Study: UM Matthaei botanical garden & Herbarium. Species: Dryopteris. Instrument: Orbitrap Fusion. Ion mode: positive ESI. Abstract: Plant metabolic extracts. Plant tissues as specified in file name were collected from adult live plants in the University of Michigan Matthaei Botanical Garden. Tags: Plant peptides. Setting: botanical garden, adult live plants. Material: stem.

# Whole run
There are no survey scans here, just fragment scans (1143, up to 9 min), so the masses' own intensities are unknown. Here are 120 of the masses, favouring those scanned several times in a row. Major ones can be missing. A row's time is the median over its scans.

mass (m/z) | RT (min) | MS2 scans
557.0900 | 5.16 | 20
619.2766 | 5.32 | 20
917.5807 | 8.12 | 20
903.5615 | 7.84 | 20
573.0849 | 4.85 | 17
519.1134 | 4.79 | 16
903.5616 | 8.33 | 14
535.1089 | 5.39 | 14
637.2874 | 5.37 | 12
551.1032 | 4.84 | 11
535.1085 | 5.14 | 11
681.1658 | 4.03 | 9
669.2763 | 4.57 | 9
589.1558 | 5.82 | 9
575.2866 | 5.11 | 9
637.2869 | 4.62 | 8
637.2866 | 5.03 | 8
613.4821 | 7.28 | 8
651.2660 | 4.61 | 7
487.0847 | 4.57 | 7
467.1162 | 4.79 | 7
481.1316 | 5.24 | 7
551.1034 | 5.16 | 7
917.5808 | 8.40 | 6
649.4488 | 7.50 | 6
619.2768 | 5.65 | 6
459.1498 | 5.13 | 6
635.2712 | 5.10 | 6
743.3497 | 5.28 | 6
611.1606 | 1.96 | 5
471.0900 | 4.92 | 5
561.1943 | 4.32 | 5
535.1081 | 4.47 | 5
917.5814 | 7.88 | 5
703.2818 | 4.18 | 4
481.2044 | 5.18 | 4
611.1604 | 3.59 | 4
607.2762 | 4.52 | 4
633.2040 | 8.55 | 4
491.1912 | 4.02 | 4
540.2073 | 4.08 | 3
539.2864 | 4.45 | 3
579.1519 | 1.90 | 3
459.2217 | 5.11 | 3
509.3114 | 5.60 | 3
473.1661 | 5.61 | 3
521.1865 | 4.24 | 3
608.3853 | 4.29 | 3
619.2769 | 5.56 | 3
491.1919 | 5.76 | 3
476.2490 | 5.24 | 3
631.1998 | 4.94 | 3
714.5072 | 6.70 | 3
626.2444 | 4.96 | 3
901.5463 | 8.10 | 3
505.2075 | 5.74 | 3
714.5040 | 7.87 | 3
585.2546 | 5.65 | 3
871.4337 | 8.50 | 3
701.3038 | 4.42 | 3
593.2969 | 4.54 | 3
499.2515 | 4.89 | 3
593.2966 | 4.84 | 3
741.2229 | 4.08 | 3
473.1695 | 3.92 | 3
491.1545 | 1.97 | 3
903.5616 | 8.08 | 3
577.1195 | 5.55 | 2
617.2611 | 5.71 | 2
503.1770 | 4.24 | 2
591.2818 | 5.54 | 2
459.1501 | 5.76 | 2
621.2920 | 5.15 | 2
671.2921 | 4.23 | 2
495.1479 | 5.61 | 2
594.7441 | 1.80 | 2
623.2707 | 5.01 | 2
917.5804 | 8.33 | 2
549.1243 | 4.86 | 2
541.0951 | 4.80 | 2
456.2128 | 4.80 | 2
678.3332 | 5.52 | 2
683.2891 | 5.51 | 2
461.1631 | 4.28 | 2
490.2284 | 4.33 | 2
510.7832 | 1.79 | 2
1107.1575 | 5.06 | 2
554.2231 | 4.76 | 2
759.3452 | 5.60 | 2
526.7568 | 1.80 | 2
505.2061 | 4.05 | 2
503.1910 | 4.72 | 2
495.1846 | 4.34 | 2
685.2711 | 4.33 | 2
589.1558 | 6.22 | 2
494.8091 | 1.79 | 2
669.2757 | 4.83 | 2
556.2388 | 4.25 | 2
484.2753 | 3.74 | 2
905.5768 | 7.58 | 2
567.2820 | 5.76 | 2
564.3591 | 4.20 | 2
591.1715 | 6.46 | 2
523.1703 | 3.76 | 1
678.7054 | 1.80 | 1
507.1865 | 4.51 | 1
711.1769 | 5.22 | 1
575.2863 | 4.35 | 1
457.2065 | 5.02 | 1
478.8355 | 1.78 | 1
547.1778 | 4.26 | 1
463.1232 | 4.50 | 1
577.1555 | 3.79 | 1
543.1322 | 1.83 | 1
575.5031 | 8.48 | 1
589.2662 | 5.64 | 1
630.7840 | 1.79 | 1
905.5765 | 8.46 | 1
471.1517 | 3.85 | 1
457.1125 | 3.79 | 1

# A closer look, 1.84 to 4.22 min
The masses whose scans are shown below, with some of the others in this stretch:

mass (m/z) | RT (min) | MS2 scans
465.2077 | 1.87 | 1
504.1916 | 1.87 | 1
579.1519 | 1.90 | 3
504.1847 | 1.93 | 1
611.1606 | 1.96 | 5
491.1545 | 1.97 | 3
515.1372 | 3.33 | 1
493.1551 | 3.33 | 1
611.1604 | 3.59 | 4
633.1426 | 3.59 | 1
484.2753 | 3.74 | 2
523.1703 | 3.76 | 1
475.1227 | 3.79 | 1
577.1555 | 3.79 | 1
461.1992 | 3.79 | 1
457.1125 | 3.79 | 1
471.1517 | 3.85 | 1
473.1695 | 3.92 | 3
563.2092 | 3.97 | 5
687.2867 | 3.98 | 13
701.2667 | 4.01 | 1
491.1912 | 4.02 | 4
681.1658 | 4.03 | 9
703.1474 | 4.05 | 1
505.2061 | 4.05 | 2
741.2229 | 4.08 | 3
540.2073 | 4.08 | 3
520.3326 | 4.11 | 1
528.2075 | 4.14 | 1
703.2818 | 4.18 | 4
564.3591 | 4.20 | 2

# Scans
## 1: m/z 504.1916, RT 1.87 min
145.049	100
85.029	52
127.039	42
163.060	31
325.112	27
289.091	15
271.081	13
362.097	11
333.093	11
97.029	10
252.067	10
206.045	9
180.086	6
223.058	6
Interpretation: Ion C18H34NO15+, likely [M+NH4]+ of C18H30O15; structure open.
Peak assignments: m/z 325.112 C12H21O10+; m/z 271.081 C12H15O7+; m/z 206.045 C10H8NO4+; m/z 180.086 C6H14NO5+; m/z 163.060 C6H11O5+; m/z 145.049 C6H9O4+; m/z 127.039 C6H7O3+; m/z 97.029 C5H5O2+; m/z 85.029 C4H5O2+

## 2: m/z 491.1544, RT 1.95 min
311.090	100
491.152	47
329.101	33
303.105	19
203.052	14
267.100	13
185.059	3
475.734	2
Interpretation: Losses from the precursor: C6H10O5 to 329.101, C6H12O6 to 311.090. No formula scored well. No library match.

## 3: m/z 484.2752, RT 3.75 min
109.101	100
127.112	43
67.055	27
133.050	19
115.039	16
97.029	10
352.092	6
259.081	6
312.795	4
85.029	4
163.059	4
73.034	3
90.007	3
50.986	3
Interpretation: Ion C21H42NO11+, likely [M+NH4]+ of C21H38O11; structure open.
Peak assignments: m/z 259.081 C11H15O7+; m/z 133.050 C5H9O4+; m/z 127.112 C8H15O+; m/z 115.039 C5H7O3+; m/z 109.101 C8H13+; m/z 97.029 C5H5O2+; m/z 85.029 C4H5O2+; m/z 67.055 C5H7+

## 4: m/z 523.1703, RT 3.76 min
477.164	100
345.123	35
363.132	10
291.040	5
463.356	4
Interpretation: Losses from the precursor: CH2O2 to 477.164. Ranked ion formulas (unconfirmed): C27H27N2O9+, score 0.29; C23H33NaO10P+, score 0.17; C18H37O13P2+, score 0.15. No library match.

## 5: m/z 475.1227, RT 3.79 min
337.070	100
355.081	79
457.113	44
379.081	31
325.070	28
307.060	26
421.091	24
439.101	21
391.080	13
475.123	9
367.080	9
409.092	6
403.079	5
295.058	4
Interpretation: Ion C23H23O11+, likely [M+H]+ of C23H22O11; structure open.
Peak assignments: m/z 475.123 C23H23O11+ precursor; m/z 457.113 C23H21O10+; m/z 439.101 C23H19O9+; m/z 421.091 C23H17O8+; m/z 409.092 C22H17O8+; m/z 391.080 C22H15O7+; m/z 379.081 C21H15O7+; m/z 367.080 C20H15O7+; m/z 355.081 C19H15O7+; m/z 337.070 C19H13O6+; m/z 325.070 C18H13O6+; m/z 307.060 C18H11O5+

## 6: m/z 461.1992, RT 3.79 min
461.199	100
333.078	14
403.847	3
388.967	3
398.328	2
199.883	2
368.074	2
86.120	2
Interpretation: Ion formula probably C19H34NaO11+. This scan alone may not settle the call.

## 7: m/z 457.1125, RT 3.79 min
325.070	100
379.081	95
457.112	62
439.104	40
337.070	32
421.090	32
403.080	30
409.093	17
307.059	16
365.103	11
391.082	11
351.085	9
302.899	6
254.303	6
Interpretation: Elutes with scan 5, and together they fit one molecule, C23H22O11, as [M+H]+ there and [M+H-H2O]+ here. That would make the ion C23H21O10+.
Peak assignments: m/z 457.112 C23H21O10+ precursor; m/z 439.104 C23H19O9+; m/z 409.093 C22H17O8+; m/z 403.080 C23H15O7+; m/z 391.082 C22H15O7+; m/z 379.081 C21H15O7+; m/z 365.103 C21H17O6+; m/z 351.085 C20H15O6+; m/z 337.070 C19H13O6+; m/z 325.070 C18H13O6+; m/z 307.059 C18H11O5+

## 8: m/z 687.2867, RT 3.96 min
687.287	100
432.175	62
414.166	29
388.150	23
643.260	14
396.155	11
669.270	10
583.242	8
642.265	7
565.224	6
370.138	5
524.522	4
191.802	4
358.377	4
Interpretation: Ion formula probably C32H47O16+. This ion alone may not settle the call.

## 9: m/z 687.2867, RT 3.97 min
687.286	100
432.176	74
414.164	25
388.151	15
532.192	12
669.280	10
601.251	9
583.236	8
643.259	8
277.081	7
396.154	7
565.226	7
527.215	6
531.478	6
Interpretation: Ion formula probably C32H47O16+. This ion alone may not settle the call.

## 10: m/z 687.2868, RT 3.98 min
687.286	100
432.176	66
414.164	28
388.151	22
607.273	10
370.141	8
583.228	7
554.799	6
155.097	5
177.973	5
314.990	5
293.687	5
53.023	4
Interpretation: Ion C32H47O16+, likely [M+H]+ of C32H46O16; structure open. This ion alone may not settle the call.
Peak assignments: m/z 687.286 C32H47O16+ precursor; m/z 607.273 C31H43O12+; m/z 432.176 C23H28O8+•; m/z 388.151 C21H24O7+•; m/z 370.141 C21H22O6+•

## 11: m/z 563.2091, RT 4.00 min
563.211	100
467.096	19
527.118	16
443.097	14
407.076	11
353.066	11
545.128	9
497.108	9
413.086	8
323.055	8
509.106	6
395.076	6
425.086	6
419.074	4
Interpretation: Ion formula probably C26H36NaO12+. This scan alone may not settle the call.

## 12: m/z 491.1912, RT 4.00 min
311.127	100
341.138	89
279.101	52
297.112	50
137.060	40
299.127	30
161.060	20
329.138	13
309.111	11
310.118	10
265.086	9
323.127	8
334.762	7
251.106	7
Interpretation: Ion C25H31O10+, likely [M+H]+ of C25H30O10; structure open.
Peak assignments: m/z 341.138 C20H21O5+; m/z 329.138 C19H21O5+; m/z 323.127 C20H19O4+; m/z 311.127 C19H19O4+; m/z 309.111 C19H17O4+; m/z 299.127 C18H19O4+; m/z 297.112 C18H17O4+; m/z 279.101 C18H15O3+; m/z 265.086 C17H13O3+; m/z 251.106 C17H15O2+; m/z 161.060 C10H9O2+; m/z 137.060 C8H9O2+

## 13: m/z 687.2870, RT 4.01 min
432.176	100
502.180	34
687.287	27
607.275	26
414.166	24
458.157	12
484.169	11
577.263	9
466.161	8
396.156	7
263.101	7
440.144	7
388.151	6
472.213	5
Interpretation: Ion formula probably C38H43N2O10+. This scan alone may not settle the call.
Peak assignments: m/z 687.287 C38H43N2O10+ precursor; m/z 607.275 C34H41NO9+•; m/z 472.213 C29H30NO5+; m/z 458.157 C24H26O9+•; m/z 414.166 C23H26O7+•

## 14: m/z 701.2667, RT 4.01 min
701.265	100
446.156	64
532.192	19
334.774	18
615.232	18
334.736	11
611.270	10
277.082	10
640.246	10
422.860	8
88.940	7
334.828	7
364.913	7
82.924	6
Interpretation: Ion formula probably C32H45O17+. This ion alone may not settle the call.

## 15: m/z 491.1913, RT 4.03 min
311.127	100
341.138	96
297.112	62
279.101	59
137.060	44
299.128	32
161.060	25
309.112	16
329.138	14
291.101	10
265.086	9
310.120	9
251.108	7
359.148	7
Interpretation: Ion C25H31O10+, likely [M+H]+ of C25H30O10; structure open.
Peak assignments: m/z 359.148 C20H23O6+; m/z 341.138 C20H21O5+; m/z 329.138 C19H21O5+; m/z 311.127 C19H19O4+; m/z 309.112 C19H17O4+; m/z 299.128 C18H19O4+; m/z 297.112 C18H17O4+; m/z 279.101 C18H15O3+; m/z 265.086 C17H13O3+; m/z 251.108 C17H15O2+; m/z 161.060 C10H9O2+; m/z 137.060 C8H9O2+

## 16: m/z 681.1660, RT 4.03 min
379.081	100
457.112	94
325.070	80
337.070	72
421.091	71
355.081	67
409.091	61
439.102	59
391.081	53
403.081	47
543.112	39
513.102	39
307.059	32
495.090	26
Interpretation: Ion C30H33O18+, likely [M+H]+ of C30H32O18; structure open.
Ranked candidates for C30H32O18 [M+H]+: O=C(O)CC(=O)OCC1OC(c2c(O)c(C3OC(CO)C(O)C(O)C3O)c3oc(-c4ccc(O)cc4)cc(=O)c3c2O)C(O)C(O)C1O (in silico) (0.05); O=C(O)CC(=O)OCC1OC(c2c(O)c(C3OC(CO)C(O)C(O)C3O)c(O)c3c(=O)cc(-c4ccc(O)cc4)oc23)C(O)C(O)C1O (in silico) (0.04); O=C(O)CC(=O)OC1C(CO)OC(c2c(O)c(C3OC(CO)C(O)C(O)C3O)c3oc(-c4ccc(O)cc4)cc(=O)c3c2O)C(O)C1O (0.03); other (0.88)
Peak assignments: m/z 543.112 C26H23O13+; m/z 513.102 C25H21O12+; m/z 457.112 C23H21O10+; m/z 439.102 C23H19O9+; m/z 421.091 C23H17O8+; m/z 409.091 C22H17O8+; m/z 391.081 C22H15O7+; m/z 379.081 C21H15O7+; m/z 355.081 C19H15O7+; m/z 337.070 C19H13O6+; m/z 325.070 C18H13O6+; m/z 307.059 C18H11O5+

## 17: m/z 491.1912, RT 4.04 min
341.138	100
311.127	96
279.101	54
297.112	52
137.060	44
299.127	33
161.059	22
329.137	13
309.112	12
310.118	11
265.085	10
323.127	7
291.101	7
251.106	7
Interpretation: Ion C25H31O10+, likely [M+H]+ of C25H30O10; structure open.
Peak assignments: m/z 341.138 C20H21O5+; m/z 329.137 C19H21O5+; m/z 323.127 C20H19O4+; m/z 311.127 C19H19O4+; m/z 309.112 C19H17O4+; m/z 299.127 C18H19O4+; m/z 297.112 C18H17O4+; m/z 279.101 C18H15O3+; m/z 265.085 C17H13O3+; m/z 251.106 C17H15O2+; m/z 161.059 C10H9O2+; m/z 137.060 C8H9O2+

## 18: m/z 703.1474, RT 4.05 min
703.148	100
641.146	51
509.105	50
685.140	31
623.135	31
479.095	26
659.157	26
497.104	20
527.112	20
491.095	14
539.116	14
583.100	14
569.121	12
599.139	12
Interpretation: Comes out with scan 16, and together they fit one molecule, C30H32O18, as [M+H]+ there and [M+Na]+ here. So this ion is probably C30H32NaO18+.
Peak assignments: m/z 703.148 C30H32NaO18+ precursor; m/z 685.140 C30H30NaO17+; m/z 659.157 C29H32NaO16+; m/z 641.146 C29H30NaO15+; m/z 623.135 C29H28NaO14+; m/z 509.105 C24H22NaO11+; m/z 497.104 C23H22NaO11+; m/z 491.095 C24H20NaO10+

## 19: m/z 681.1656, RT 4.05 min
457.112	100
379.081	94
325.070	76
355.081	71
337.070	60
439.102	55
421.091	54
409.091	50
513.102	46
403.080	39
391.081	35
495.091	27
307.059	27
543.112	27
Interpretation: Ion C30H33O18+, likely [M+H]+ of C30H32O18; structure open.
Ranked candidates for C30H32O18 [M+H]+: O=C(O)CC(=O)OCC1OC(c2c(O)c(C3OC(CO)C(O)C(O)C3O)c3oc(-c4ccc(O)cc4)cc(=O)c3c2O)C(O)C(O)C1O (in silico) (0.05); O=C(O)CC(=O)OCC1OC(c2c(O)c(C3OC(CO)C(O)C(O)C3O)c(O)c3c(=O)cc(-c4ccc(O)cc4)oc23)C(O)C(O)C1O (in silico) (0.04); O=C(O)CC(=O)OC1C(CO)OC(c2c(O)c(C3OC(CO)C(O)C(O)C3O)c3oc(-c4ccc(O)cc4)cc(=O)c3c2O)C(O)C1O (0.03); other (0.88)
Peak assignments: m/z 543.112 C26H23O13+; m/z 513.102 C25H21O12+; m/z 457.112 C23H21O10+; m/z 439.102 C23H19O9+; m/z 421.091 C23H17O8+; m/z 409.091 C22H17O8+; m/z 391.081 C22H15O7+; m/z 379.081 C21H15O7+; m/z 355.081 C19H15O7+; m/z 337.070 C19H13O6+; m/z 325.070 C18H13O6+; m/z 307.059 C18H11O5+

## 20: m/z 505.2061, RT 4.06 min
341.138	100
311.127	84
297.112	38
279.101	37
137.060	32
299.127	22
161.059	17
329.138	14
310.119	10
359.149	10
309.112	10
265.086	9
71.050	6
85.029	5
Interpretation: Ion formula probably C26H33O10+.
Peak assignments: m/z 359.149 C20H23O6+; m/z 341.138 C20H21O5+; m/z 329.138 C19H21O5+; m/z 311.127 C19H19O4+; m/z 310.119 C19H18O4+•; m/z 309.112 C19H17O4+; m/z 299.127 C18H19O4+; m/z 297.112 C18H17O4+; m/z 279.101 C18H15O3+; m/z 265.086 C17H13O3+; m/z 161.059 C10H9O2+; m/z 137.060 C8H9O2+; m/z 85.029 C4H5O2+; m/z 71.050 C4H7O+

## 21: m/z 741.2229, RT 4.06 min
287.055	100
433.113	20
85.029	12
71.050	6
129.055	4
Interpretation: Ion C33H41O19+, likely [M+H]+ of C33H40O19; structure open. Likely class: Flavonoids.
Ranked candidates for C33H40O19 [M+H]+: Kaempferol-3-Glucoside-2''-Rhamnoside-7-Rhamnoside, CC1OC(Oc2cc(O)c3c(=O)c(OC4OC(CO)C(O)C(O)C4OC4OC(C)C(O)C(O)C4O)c(-c4ccc(O)cc4)oc3c2)C(O)C(O)C1O (0.16); CC1OC(Oc2cc(O)c3c(=O)c(OC4OC(C)C(O)C(O)C4OC4OC(CO)C(O)C(O)C4O)c(-c4ccc(O)cc4)oc3c2)C(O)C(O)C1O (0.10); CC1OC(Oc2c(-c3ccc(O)cc3)oc3cc(OC4OC(CO)C(O)C(O)C4OC4OC(C)C(O)C(O)C4O)cc(O)c3c2=O)C(O)C(O)C1O (0.09); CC1OC(Oc2cc(O)c3c(=O)c(OC4OC(C)C(OC5OC(CO)C(O)C(O)C5O)C(O)C4O)c(-c4ccc(O)cc4)oc3c2)C(O)C(O)C1O (0.08); other (0.57)
Peak assignments: m/z 433.113 C21H21O10+; m/z 287.055 C15H11O6+; m/z 129.055 C6H9O3+; m/z 85.029 C4H5O2+; m/z 71.050 C4H7O+

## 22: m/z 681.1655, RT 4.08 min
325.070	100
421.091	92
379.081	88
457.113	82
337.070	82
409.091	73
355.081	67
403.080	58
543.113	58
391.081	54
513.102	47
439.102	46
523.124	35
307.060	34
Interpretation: Ion C30H33O18+, likely [M+H]+ of C30H32O18; structure open.
Ranked candidates for C30H32O18 [M+H]+: O=C(O)CC(=O)OCC1OC(c2c(O)c(C3OC(CO)C(O)C(O)C3O)c3oc(-c4ccc(O)cc4)cc(=O)c3c2O)C(O)C(O)C1O (in silico) (0.05); O=C(O)CC(=O)OCC1OC(c2c(O)c(C3OC(CO)C(O)C(O)C3O)c(O)c3c(=O)cc(-c4ccc(O)cc4)oc23)C(O)C(O)C1O (in silico) (0.04); O=C(O)CC(=O)OC1C(CO)OC(c2c(O)c(C3OC(CO)C(O)C(O)C3O)c3oc(-c4ccc(O)cc4)cc(=O)c3c2O)C(O)C1O (0.03); other (0.88)
Peak assignments: m/z 543.113 C26H23O13+; m/z 523.124 C27H23O11+; m/z 513.102 C25H21O12+; m/z 457.113 C23H21O10+; m/z 439.102 C23H19O9+; m/z 421.091 C23H17O8+; m/z 409.091 C22H17O8+; m/z 391.081 C22H15O7+; m/z 379.081 C21H15O7+; m/z 355.081 C19H15O7+; m/z 337.070 C19H13O6+; m/z 325.070 C18H13O6+; m/z 307.060 C18H11O5+

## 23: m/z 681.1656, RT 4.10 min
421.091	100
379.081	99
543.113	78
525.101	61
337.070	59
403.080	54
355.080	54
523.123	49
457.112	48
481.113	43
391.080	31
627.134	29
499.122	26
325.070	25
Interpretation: Ion C30H33O18+, likely [M+H]+ of C30H32O18; structure open.
Ranked candidates for C30H32O18 [M+H]+: O=C(O)CC(=O)OCC1OC(c2c(O)c(C3OC(CO)C(O)C(O)C3O)c3oc(-c4ccc(O)cc4)cc(=O)c3c2O)C(O)C(O)C1O (in silico) (0.05); O=C(O)CC(=O)OCC1OC(c2c(O)c(C3OC(CO)C(O)C(O)C3O)c(O)c3c(=O)cc(-c4ccc(O)cc4)oc23)C(O)C(O)C1O (in silico) (0.04); O=C(O)CC(=O)OC1C(CO)OC(c2c(O)c(C3OC(CO)C(O)C(O)C3O)c3oc(-c4ccc(O)cc4)cc(=O)c3c2O)C(O)C1O (0.03); other (0.88)
Peak assignments: m/z 627.134 C30H27O15+; m/z 543.113 C26H23O13+; m/z 523.123 C27H23O11+; m/z 499.122 C25H23O11+; m/z 481.113 C25H21O10+; m/z 457.112 C23H21O10+; m/z 421.091 C23H17O8+; m/z 391.080 C22H15O7+; m/z 379.081 C21H15O7+; m/z 355.080 C19H15O7+; m/z 337.070 C19H13O6+; m/z 325.070 C18H13O6+

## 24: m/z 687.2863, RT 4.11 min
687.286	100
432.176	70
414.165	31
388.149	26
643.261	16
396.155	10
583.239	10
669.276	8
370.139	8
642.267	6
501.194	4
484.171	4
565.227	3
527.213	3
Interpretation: Ion formula probably C32H47O16+. This ion alone may not settle the call.

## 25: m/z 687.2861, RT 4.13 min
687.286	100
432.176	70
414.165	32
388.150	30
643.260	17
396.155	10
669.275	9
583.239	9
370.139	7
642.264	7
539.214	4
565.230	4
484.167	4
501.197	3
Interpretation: Ion formula probably C32H47O16+. This ion alone may not settle the call.

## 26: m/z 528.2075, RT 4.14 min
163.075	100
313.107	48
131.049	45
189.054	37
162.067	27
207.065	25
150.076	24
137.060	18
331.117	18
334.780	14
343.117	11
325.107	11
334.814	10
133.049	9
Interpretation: Ion formula C24H34NO12+; adduct and structure open.
Peak assignments: m/z 331.117 C18H19O6+; m/z 207.065 C11H11O4+; m/z 189.054 C11H9O3+; m/z 163.075 C10H11O2+; m/z 162.067 C10H10O2+•; m/z 150.076 C5H12NO4+; m/z 137.060 C8H9O2+; m/z 133.049 C5H9O4+; m/z 131.049 C9H7O+

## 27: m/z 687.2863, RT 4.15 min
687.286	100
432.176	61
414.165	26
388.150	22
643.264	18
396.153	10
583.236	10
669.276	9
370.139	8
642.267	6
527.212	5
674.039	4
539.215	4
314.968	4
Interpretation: Ion formula probably C32H47O16+. This ion alone may not settle the call.

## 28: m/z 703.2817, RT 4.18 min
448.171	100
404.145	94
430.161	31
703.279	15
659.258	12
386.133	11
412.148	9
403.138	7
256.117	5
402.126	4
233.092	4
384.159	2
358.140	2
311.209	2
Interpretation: Ranked ion formulas (unconfirmed): C36H42F3N2O9+, score 0.86. If right, neutral C36H41F3N2O9, [M+H]+. Assuming C36H42F3N2O9+: assigned ions: 659.258 C34H38F3N2O8+, 448.171 C27H24F2NO3+, 386.133 C28H17FN+, 256.117 C10H17F3NO3+. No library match.

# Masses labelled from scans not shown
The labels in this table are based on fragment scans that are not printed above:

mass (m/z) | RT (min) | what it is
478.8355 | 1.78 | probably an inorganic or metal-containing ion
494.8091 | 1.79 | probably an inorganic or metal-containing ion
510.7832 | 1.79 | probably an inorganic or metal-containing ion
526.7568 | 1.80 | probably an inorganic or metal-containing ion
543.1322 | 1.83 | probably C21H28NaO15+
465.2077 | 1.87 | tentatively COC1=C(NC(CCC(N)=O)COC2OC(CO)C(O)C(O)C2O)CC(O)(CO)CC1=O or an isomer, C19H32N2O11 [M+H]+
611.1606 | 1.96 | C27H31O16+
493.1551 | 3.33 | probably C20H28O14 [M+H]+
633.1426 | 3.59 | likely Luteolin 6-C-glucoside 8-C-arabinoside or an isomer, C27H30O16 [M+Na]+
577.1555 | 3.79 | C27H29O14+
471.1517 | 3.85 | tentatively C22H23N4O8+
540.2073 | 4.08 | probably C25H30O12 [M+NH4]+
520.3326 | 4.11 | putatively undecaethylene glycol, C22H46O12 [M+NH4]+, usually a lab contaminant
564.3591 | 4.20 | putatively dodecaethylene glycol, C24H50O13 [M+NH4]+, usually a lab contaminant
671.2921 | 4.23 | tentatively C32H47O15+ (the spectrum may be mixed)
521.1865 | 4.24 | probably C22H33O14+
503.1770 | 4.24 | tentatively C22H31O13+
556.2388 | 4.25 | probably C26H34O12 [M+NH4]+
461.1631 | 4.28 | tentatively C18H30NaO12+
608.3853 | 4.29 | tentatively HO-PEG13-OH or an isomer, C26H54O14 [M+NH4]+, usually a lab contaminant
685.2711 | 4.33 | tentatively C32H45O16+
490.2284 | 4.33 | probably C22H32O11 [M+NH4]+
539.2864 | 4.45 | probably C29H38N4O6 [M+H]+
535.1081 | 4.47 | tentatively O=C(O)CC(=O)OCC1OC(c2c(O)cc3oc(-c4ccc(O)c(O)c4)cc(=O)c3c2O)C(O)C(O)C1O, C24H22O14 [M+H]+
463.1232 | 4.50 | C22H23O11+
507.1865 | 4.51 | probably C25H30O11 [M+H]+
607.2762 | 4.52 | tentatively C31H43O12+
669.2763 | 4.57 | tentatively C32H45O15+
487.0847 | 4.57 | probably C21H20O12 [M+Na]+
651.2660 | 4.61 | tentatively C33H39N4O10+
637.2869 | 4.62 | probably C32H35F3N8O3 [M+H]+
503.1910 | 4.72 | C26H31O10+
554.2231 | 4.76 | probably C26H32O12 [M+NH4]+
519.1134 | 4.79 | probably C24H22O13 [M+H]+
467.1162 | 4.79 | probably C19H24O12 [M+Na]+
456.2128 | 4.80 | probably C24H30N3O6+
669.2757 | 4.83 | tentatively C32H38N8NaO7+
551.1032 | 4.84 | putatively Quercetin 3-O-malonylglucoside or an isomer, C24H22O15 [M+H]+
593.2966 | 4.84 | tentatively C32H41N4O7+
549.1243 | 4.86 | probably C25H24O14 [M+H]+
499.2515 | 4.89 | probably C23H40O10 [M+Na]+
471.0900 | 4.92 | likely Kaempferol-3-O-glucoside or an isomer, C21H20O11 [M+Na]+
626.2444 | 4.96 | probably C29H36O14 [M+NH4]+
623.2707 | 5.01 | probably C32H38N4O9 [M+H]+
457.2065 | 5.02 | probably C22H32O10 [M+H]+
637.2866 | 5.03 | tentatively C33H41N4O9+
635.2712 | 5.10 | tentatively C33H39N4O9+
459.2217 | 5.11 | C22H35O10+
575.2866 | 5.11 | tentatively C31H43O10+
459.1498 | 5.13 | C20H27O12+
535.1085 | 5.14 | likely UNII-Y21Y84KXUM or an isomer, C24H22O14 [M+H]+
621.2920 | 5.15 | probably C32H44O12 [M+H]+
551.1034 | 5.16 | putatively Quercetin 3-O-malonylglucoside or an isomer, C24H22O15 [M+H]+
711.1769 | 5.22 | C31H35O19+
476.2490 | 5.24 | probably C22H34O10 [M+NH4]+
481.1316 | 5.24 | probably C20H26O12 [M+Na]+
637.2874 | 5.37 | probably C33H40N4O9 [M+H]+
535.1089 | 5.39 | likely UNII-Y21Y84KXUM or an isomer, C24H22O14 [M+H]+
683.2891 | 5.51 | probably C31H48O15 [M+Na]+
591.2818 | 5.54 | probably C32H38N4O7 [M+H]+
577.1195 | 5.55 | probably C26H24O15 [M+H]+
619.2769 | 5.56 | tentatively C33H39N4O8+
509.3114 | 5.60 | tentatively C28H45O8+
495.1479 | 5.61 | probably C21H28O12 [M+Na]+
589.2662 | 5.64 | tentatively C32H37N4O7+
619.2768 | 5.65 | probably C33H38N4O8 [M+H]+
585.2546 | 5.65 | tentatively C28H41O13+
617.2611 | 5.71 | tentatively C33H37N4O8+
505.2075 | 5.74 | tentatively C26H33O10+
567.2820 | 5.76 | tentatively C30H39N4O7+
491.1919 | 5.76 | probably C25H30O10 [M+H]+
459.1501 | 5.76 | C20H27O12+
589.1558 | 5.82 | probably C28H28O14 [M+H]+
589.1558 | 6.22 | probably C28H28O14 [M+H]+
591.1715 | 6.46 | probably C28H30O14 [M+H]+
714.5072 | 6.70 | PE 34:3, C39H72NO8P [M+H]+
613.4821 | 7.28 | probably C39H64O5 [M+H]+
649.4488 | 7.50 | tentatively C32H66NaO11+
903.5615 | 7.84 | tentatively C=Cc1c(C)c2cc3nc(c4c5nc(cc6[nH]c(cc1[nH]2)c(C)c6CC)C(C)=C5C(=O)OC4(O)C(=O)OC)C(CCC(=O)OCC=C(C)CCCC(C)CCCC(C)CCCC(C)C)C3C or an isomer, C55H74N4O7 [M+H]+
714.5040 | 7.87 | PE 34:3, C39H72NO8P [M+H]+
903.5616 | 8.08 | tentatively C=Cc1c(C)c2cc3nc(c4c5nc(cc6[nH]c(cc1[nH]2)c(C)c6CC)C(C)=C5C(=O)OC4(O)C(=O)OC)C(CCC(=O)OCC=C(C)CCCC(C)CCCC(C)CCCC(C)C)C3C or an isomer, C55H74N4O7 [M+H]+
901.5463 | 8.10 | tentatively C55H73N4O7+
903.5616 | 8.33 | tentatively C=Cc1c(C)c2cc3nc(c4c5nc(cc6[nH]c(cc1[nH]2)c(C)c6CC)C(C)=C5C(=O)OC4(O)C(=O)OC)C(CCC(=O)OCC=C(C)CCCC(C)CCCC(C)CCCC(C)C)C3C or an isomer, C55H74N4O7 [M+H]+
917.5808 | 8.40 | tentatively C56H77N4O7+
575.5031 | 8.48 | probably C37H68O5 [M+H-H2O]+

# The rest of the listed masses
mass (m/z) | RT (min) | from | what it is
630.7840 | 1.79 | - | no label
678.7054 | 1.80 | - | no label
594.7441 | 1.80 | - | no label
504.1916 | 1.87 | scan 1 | probably C18H30O15 [M+NH4]+
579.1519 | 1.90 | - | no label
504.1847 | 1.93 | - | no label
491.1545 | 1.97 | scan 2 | no label
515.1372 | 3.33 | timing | probably [M+Na]+ of the molecule that gives 493.1551 (C20H28O14)
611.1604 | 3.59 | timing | probably [M+H]+ of the molecule that gives 633.1426 (likely Luteolin 6-C-glucoside 8-C-arabinoside or an isomer)
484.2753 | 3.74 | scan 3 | probably C21H38O11 [M+NH4]+
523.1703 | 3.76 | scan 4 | no label
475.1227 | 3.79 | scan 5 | probably C23H22O11 [M+H]+
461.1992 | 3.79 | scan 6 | tentatively C19H34NaO11+
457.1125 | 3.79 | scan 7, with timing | probably [M+H-H2O]+ of the molecule that gives 475.1227 (C23H22O11)
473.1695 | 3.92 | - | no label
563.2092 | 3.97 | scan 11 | tentatively C26H36NaO12+
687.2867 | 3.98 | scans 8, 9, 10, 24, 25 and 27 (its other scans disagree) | probably C32H46O16 [M+H]+
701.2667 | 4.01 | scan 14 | tentatively C32H45O17+
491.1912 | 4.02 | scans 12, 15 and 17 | probably C25H30O10 [M+H]+
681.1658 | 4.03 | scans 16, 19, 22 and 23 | probably C30H32O18 [M+H]+
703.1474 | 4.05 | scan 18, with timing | probably [M+Na]+ of the molecule that gives 681.1658 (C30H32O18)
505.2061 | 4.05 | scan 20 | tentatively C26H33O10+
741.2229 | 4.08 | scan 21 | probably C33H40O19 [M+H]+
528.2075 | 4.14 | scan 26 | C24H34NO12+
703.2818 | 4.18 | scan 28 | no label
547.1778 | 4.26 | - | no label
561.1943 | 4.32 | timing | probably [M+Na]+ of the molecule that gives 556.2388 (C26H34O12)
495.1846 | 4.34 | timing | probably [M+Na]+ of the molecule that gives 490.2284 (C22H32O11)
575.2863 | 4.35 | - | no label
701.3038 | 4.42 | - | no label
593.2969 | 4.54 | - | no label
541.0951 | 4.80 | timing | probably [M+Na]+ of the molecule that gives 519.1134 (C24H22O13)
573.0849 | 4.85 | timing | probably [M+Na]+ of the molecule that gives 551.1032 (putatively Quercetin 3-O-malonylglucoside or an isomer)
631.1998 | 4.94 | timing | probably [M+Na]+ of the molecule that gives 626.2444 (C29H36O14)
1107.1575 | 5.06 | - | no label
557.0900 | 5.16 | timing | probably [M+Na]+ of the molecule that gives 535.1085 (likely UNII-Y21Y84KXUM or an isomer)
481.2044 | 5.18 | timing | probably [M+Na]+ of the molecule that gives 476.2490 (C22H34O10)
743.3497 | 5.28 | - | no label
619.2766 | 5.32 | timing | probably [M+H-H2O]+ of the molecule that gives 637.2874 (C33H40N4O9)
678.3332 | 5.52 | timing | probably [M+NH4]+ of the molecule that gives 683.2891 (C31H48O15)
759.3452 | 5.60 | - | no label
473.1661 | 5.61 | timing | probably [M+H]+ of the molecule that gives 495.1479 (C21H28O12)
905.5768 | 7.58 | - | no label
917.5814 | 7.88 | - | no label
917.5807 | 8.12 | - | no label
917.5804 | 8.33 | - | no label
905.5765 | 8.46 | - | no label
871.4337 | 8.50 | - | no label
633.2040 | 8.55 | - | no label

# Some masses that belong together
- At 3.33 min, 2 masses probably come from one molecule, C20H28O14: 493.1551 [M+H]+ and 515.1372 [M+Na]+.
- At 3.59 min, 2 masses probably come from one molecule, likely Luteolin 6-C-glucoside 8-C-arabinoside or an isomer (C27H30O16): 633.1426 [M+Na]+ and 611.1604 [M+H]+.
- At 3.79 min, 2 masses probably come from one molecule, C23H22O11: 475.1227 [M+H]+ and 457.1125 [M+H-H2O]+.
- At 4.03 min, 2 masses probably come from one molecule, C30H32O18: 681.1658 [M+H]+ and 703.1474 [M+Na]+.
- At 4.25 min, 2 masses probably come from one molecule, C26H34O12: 556.2388 [M+NH4]+ and 561.1943 [M+Na]+.
- At 4.33 min, 2 masses probably come from one molecule, C22H32O11: 490.2284 [M+NH4]+ and 495.1846 [M+Na]+.
- At 4.79 min, 2 masses probably come from one molecule, C24H22O13: 519.1134 [M+H]+ and 541.0951 [M+Na]+.
- At 4.84 min, 2 masses probably come from one molecule, putatively Quercetin 3-O-malonylglucoside or an isomer (C24H22O15): 551.1032 [M+H]+ and 573.0849 [M+Na]+.
- At 4.96 min, 2 masses probably come from one molecule, C29H36O14: 626.2444 [M+NH4]+ and 631.1998 [M+Na]+.
- At 5.14 min, 2 masses probably come from one molecule, likely UNII-Y21Y84KXUM or an isomer (C24H22O14): 535.1085 [M+H]+ and 557.0900 [M+Na]+.
- At 5.24 min, 2 masses probably come from one molecule, C22H34O10: 476.2490 [M+NH4]+ and 481.2044 [M+Na]+.
- At 5.37 min, 2 masses probably come from one molecule, C33H40N4O9: 637.2874 [M+H]+ and 619.2766 [M+H-H2O]+.
- At 5.51 min, 2 masses probably come from one molecule, C31H48O15: 683.2891 [M+Na]+ and 678.3332 [M+NH4]+.
- At 5.61 min, 2 masses probably come from one molecule, C21H28O12: 495.1479 [M+Na]+ and 473.1661 [M+H]+.